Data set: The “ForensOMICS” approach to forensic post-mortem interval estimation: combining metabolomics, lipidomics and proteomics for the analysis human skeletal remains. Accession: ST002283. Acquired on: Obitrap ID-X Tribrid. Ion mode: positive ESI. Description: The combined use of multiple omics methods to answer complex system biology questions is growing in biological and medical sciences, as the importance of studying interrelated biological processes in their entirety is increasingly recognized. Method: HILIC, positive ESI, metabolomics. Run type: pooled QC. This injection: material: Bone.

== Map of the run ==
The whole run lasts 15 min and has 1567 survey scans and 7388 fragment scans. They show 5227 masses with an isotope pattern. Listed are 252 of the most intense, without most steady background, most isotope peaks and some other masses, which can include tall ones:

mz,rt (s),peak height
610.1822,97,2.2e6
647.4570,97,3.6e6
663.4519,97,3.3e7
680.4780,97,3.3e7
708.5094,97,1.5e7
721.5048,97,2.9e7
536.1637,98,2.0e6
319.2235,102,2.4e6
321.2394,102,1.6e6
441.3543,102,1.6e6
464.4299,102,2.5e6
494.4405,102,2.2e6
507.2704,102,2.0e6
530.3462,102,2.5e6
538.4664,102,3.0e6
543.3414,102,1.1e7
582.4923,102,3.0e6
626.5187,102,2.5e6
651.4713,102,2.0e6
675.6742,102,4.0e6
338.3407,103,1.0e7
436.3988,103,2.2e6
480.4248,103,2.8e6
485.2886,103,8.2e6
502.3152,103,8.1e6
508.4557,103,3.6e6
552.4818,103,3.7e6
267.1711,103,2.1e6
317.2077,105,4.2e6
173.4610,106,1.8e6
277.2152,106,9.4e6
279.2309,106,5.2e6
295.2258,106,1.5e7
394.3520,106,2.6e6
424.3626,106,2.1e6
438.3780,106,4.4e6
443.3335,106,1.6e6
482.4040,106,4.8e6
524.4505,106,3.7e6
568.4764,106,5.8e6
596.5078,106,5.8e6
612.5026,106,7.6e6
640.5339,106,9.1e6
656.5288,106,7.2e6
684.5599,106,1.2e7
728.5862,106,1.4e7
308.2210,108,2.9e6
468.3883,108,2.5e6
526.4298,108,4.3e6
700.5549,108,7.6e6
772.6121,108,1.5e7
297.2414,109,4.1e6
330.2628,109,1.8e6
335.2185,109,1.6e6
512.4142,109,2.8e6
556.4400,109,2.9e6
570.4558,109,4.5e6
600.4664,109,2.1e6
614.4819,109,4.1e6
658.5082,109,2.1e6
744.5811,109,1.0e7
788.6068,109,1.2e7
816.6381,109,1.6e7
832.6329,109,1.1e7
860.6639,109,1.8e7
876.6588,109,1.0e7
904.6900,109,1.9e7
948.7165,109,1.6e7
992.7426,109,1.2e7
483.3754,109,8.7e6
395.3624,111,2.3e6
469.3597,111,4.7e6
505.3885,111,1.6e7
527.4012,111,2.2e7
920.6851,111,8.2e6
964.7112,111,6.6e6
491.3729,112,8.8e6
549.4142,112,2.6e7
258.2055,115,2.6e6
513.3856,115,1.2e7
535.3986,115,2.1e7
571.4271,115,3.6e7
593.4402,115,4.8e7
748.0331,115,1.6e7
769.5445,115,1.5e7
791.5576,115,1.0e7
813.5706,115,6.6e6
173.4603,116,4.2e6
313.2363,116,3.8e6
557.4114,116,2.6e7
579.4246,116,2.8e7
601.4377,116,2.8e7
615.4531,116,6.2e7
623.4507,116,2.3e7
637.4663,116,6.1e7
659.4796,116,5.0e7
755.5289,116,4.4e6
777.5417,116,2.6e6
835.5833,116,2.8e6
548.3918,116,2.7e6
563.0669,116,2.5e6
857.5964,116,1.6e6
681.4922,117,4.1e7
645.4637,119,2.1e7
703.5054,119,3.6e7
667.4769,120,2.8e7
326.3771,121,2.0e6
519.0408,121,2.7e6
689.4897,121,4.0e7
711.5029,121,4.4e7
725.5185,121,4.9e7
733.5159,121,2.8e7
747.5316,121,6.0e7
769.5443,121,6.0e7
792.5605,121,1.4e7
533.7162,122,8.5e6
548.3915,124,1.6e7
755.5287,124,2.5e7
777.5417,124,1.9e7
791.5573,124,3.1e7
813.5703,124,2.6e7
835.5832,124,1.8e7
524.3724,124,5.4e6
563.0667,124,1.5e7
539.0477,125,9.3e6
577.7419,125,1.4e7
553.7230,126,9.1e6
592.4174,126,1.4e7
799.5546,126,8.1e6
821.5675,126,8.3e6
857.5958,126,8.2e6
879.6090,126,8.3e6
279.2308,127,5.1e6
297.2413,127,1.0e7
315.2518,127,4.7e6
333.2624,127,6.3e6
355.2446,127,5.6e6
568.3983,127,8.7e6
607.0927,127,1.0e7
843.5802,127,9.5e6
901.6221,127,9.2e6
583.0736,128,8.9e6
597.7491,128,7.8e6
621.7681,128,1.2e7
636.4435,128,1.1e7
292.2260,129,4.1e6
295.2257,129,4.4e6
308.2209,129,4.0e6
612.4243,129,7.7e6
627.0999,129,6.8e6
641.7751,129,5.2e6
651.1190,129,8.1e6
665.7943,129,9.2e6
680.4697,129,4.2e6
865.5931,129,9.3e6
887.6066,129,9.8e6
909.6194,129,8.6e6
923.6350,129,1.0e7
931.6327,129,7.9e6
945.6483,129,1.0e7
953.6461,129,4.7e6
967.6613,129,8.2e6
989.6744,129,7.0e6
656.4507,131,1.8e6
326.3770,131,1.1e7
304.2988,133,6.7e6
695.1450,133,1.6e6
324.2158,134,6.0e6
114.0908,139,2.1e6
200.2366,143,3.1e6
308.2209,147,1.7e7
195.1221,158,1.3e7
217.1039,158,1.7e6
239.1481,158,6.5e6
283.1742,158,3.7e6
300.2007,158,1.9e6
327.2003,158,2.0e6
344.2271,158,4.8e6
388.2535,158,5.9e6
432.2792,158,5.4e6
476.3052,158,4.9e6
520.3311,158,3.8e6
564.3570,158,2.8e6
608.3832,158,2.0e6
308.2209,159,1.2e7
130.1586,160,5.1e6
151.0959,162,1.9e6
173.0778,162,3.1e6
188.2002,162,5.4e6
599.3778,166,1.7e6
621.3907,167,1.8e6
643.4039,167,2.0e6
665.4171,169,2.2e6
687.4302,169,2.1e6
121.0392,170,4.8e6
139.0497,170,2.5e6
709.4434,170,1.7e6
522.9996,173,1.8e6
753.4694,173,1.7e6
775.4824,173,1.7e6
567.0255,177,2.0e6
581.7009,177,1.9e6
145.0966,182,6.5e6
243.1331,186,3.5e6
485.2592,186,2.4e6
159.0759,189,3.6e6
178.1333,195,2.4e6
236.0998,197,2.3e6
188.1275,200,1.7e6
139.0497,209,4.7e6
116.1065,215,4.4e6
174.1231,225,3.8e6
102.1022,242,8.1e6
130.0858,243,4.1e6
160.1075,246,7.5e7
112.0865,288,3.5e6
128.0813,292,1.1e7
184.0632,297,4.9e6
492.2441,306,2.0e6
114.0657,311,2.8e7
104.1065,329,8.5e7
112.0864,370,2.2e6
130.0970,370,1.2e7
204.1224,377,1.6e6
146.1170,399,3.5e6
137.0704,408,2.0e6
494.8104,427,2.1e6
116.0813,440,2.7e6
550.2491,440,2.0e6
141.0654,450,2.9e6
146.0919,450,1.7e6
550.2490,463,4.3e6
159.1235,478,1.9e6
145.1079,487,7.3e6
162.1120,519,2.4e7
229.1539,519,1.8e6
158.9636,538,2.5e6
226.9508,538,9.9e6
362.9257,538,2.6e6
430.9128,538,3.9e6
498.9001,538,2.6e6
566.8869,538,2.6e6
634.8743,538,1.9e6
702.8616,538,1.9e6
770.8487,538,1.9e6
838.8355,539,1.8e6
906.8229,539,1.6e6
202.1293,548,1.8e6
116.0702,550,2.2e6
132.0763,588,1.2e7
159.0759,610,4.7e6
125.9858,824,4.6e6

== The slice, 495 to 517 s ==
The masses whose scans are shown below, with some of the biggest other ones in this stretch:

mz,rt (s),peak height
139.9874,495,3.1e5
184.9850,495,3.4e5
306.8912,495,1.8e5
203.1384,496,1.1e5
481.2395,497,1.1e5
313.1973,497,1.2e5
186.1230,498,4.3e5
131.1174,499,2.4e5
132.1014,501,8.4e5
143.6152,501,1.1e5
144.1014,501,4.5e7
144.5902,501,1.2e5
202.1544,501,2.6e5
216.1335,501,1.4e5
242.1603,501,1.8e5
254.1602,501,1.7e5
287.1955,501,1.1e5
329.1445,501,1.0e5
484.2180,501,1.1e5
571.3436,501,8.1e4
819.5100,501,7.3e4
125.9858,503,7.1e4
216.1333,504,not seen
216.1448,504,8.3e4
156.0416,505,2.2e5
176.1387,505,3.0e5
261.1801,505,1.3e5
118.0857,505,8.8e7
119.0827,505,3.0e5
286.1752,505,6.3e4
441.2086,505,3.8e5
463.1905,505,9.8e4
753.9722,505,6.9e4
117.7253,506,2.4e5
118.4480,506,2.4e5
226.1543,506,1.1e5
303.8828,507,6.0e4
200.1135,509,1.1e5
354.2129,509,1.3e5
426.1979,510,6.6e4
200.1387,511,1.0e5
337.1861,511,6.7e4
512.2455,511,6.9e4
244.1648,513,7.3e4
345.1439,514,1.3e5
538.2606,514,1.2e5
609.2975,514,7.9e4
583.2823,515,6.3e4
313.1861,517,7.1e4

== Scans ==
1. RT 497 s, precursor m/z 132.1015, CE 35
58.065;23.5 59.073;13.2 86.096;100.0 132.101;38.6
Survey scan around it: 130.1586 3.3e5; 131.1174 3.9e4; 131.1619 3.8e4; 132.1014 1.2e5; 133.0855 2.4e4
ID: Peaks explained: 86.096 C5H12N+, 58.065 C3H8N+. Likely formula C6H13NO2 ([M+H]+, ion C6H14NO2+).
Structure candidates for C6H13NO2 [M+H]+, most likely first:
  Alanine betaine, CC(C(=O)[O-])[N+](C)(C)C, p=0.25
  Leucine, CC(C)CC(N)C(=O)O, p=0.06
  Isoleucine, CCC(C)C(N)C(=O)O, p=0.06
  none of these, p=0.63

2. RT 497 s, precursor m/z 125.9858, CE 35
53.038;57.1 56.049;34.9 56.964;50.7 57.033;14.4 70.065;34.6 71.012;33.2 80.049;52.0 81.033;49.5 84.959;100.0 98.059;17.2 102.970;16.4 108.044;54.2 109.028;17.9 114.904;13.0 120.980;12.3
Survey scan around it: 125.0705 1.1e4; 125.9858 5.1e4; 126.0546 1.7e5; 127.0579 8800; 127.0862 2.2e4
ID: Formula: undetermined. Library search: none. The spectrum may be mixed.

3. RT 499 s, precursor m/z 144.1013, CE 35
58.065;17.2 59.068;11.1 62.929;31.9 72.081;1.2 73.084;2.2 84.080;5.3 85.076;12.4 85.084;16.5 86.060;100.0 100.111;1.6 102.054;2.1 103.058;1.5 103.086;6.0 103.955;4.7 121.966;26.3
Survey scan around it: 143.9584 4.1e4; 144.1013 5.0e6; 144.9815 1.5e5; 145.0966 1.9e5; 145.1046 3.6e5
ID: The ion is C7H14NO2+.

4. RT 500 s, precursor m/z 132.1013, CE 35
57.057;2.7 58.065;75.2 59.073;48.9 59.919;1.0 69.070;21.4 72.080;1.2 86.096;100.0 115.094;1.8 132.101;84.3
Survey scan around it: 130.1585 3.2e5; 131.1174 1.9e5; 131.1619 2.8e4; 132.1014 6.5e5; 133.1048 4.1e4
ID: Likely formula C6H13NO2 ([M+H]+, ion C6H14NO2+).
Structure candidates for C6H13NO2 [M+H]+, most likely first:
  Alanine betaine, CC(C(=O)[O-])[N+](C)(C)C, p=0.25
  Leucine, CC(C)CC(N)C(=O)O, p=0.06
  Isoleucine, CCC(C)C(N)C(=O)O, p=0.06
  none of these, p=0.63

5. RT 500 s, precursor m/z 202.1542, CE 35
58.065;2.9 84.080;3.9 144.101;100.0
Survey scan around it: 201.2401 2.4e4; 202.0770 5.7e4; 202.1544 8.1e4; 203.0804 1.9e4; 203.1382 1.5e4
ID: The ion is C9H20N3O2+.

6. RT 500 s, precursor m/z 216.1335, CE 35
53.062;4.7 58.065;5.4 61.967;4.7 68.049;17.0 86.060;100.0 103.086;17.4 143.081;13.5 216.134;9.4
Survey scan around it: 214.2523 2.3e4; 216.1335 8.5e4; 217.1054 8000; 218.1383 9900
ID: Peaks explained: 143.081 C6H11N2O2+, 103.086 C4H11N2O+, 86.060 C4H8NO+, 68.049 C4H6N+, 58.065 C3H8N+. Likely formula C9H17N3O3 ([M+H]+, ion C9H18N3O3+).
Structure candidates for C9H17N3O3 [M+H]+, most likely first:
  CCNC(=O)CNC(=O)C1CC(O)CN1, p=0.43
  CN(C)C(=O)CNC(=O)C1CC(O)CN1, p=0.36
  none of these, p=0.21

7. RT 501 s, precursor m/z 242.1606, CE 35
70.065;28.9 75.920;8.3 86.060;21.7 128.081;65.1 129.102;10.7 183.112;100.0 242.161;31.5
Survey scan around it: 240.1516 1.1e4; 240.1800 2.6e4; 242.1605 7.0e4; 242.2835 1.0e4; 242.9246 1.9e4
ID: Peaks explained: 183.112 C9H15N2O2+, 128.081 C5H10N3O+, 86.060 C4H8NO+, 70.065 C4H8N+. Likely formula C10H19N5O2 ([M+H]+, ion C10H20N5O2+). Likely class: Carboxylic acids and derivatives.
Structure candidates for C10H19N5O2 [M+H]+, most likely first:
  NC(=O)C1CCCN1C(=O)CCCN=C(N)N (in silico), p=0.15
  NC(N)=NCCCC(=O)NC(=O)C1CCCN1 (in silico), p=0.04
  NC(N)=NCCCC(=O)NC1CCCNC1=O (in silico), p=0.03
  none of these, p=0.78

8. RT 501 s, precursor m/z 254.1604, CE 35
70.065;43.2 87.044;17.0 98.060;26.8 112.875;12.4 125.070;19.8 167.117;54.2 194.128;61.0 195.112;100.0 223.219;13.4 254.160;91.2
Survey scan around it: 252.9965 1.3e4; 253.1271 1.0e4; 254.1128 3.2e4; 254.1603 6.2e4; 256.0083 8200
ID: Assigned product ions: 195.112 C10H15N2O2+, 194.128 C10H16N3O+, 167.117 C9H15N2O+, 125.070 C6H9N2O+, 98.060 C5H8NO+, 70.065 C4H8N+. [M+H]+ of C11H19N5O2; a weak lead is Verpacamide A, NC(N)=NCCCC1NC(=O)C2CCCN2C1=O or something close to it. Likely class: Carboxylic acids and derivatives.

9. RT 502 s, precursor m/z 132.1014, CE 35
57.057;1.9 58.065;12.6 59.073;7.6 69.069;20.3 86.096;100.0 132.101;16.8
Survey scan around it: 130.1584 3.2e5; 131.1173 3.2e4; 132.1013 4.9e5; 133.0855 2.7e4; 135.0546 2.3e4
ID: Likely formula C6H13NO2 ([M+H]+, ion C6H14NO2+).
Structure candidates for C6H13NO2 [M+H]+, most likely first:
  Alanine betaine, CC(C(=O)[O-])[N+](C)(C)C, p=0.25
  Leucine, CC(C)CC(N)C(=O)O, p=0.06
  Isoleucine, CCC(C)C(N)C(=O)O, p=0.06
  none of these, p=0.63

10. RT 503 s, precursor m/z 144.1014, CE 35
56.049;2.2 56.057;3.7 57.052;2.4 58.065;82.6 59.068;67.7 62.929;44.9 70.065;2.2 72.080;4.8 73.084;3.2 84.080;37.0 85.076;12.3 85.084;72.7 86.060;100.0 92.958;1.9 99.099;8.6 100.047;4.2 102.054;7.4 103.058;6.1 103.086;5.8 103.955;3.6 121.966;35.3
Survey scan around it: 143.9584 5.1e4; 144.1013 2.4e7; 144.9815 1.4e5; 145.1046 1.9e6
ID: Neutral losses: C2H4O2 to 84.080. Fragment formulas: 86.060 C4H8NO+, 58.065 C3H8N+. The ion is C7H14NO2+. Some main peaks are unassigned, so the spectrum may be mixed.

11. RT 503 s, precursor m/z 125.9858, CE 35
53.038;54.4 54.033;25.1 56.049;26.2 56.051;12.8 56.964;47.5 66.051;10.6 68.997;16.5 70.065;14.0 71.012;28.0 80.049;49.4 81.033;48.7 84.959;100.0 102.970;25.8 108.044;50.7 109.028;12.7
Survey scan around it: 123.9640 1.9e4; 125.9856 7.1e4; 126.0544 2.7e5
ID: Formula: undetermined. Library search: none. The spectrum may be mixed.

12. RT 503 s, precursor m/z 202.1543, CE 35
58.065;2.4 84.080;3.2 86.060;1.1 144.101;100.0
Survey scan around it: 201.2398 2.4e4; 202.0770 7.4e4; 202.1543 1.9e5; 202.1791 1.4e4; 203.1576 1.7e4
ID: The ion is C9H20N3O2+.

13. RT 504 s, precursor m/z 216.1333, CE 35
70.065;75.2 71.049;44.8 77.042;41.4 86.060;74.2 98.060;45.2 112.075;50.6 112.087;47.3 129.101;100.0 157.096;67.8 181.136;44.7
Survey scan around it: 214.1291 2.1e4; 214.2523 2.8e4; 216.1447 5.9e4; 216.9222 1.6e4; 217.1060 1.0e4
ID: Fragments: 129.101 C6H13N2O+, 70.065 C4H8N+. Likely formula C9H17N3O3 ([M+H]+, ion C9H18N3O3+).

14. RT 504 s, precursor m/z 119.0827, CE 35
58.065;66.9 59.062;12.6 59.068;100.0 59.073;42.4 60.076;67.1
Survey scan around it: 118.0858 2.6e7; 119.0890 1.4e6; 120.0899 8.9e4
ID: Formula: undetermined. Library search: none. The spectrum may be mixed.

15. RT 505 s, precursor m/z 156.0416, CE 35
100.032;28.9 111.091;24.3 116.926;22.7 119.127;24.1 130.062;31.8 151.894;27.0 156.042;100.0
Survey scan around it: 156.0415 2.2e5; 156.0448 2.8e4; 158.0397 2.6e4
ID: Ion formula probably C3H11NO4P+. This scan alone may not settle the call. Some main peaks are unassigned, so the spectrum may be mixed.

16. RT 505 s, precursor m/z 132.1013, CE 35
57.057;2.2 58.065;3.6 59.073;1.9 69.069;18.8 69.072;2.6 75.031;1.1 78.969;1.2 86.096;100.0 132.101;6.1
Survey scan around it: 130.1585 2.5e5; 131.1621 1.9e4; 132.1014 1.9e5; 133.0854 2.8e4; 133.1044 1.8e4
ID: Neutral losses: CH2O2 to 86.096. Peaks explained: 86.096 C5H12N+, 69.069 C5H9+. [M+H]+ of C6H13NO2; a weak lead is Isoleucine, CCC(C)C(N)C(=O)O or something close to it. Likely class: Carboxylic acids and derivatives.

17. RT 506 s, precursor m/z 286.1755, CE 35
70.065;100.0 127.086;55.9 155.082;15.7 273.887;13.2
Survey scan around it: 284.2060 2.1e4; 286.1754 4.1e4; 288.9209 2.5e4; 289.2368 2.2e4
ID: Assigned ions: 127.086 C6H11N2O+, 70.065 C4H8N+. Likely formula C13H23N3O4 ([M+H]+, ion C13H24N3O4+). Likely class: Polypeptides.

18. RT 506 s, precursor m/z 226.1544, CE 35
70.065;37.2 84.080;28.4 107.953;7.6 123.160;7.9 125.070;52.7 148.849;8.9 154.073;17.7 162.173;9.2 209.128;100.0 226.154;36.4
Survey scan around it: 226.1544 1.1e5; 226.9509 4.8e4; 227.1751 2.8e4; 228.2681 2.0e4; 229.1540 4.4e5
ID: Assigned ions: 209.128 C11H17N2O2+, 125.070 C6H9N2O+, 84.080 C5H10N+, 70.065 C4H8N+. Likely formula C11H19N3O2 ([M+H]+, ion C11H20N3O2+). Likely class: Carboxylic acids and derivatives.

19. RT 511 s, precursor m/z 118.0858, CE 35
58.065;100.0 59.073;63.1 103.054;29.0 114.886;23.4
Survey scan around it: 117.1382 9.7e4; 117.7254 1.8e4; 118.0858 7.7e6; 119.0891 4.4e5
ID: The ion is C5H12NO2+.

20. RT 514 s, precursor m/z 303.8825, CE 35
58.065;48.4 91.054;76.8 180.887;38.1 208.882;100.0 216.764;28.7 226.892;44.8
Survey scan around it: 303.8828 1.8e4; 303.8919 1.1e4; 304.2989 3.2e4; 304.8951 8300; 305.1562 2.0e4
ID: Likely inorganic or metal-containing ion. The spectrum may be mixed.

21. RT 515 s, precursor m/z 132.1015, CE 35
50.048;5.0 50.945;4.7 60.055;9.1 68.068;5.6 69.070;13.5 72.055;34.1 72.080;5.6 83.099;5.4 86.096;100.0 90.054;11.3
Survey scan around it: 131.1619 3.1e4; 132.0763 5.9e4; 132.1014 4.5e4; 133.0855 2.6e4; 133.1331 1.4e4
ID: Assigned product ions: 90.054 C3H8NO2+, 86.096 C5H12N+, 72.080 C4H10N+, 69.070 C5H9+. Likely formula C6H13NO2 ([M+H]+, ion C6H14NO2+).
Structure candidates for C6H13NO2 [M+H]+, most likely first:
  Leucine, CC(C)CC(N)C(=O)O, p=0.35
  Norleucine, CCCCC(N)C(=O)O, p=0.04
  none of these, p=0.61

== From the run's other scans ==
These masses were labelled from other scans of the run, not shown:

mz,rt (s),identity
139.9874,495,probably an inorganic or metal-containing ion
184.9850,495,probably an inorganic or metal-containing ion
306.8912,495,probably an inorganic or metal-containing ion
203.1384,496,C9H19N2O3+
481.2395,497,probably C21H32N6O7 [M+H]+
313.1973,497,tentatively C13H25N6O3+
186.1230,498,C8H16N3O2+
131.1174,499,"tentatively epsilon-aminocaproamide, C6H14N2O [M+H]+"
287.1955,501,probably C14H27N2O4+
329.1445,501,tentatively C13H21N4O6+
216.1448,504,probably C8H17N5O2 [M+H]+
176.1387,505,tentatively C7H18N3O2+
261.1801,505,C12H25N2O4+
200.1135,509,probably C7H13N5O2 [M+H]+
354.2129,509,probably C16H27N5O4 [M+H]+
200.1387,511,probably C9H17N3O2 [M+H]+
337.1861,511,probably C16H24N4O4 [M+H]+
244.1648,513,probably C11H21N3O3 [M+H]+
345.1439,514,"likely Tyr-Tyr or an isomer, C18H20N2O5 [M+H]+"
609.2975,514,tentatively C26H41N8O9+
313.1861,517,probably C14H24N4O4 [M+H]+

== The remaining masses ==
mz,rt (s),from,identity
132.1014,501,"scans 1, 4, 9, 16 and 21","tentatively Isoleucine or an isomer, C6H13NO2 [M+H]+"
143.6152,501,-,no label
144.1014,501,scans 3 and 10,C7H14NO2+
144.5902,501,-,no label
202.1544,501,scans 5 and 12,C9H20N3O2+
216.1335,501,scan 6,probably C9H17N3O3 [M+H]+
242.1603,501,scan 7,probably C10H19N5O2 [M+H]+
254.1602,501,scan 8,"tentatively Verpacamide A or an isomer, C11H19N5O2 [M+H]+"
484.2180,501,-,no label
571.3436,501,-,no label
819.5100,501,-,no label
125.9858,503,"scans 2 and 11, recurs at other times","no label (perhaps background, or a peak's tail)"
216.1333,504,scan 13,"probably C9H17N3O3 [M+H]+ (not in the survey scan, so doubtful)"
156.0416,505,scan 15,tentatively C3H11NO4P+ (the spectrum may be mixed)
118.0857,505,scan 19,C5H12NO2+
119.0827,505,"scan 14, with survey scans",probably an isotope peak of 118.0857
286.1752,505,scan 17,probably C13H23N3O4 [M+H]+
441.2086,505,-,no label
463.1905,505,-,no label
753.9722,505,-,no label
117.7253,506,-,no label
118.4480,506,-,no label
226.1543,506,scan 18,probably C11H19N3O2 [M+H]+
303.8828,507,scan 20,probably an inorganic or metal-containing ion
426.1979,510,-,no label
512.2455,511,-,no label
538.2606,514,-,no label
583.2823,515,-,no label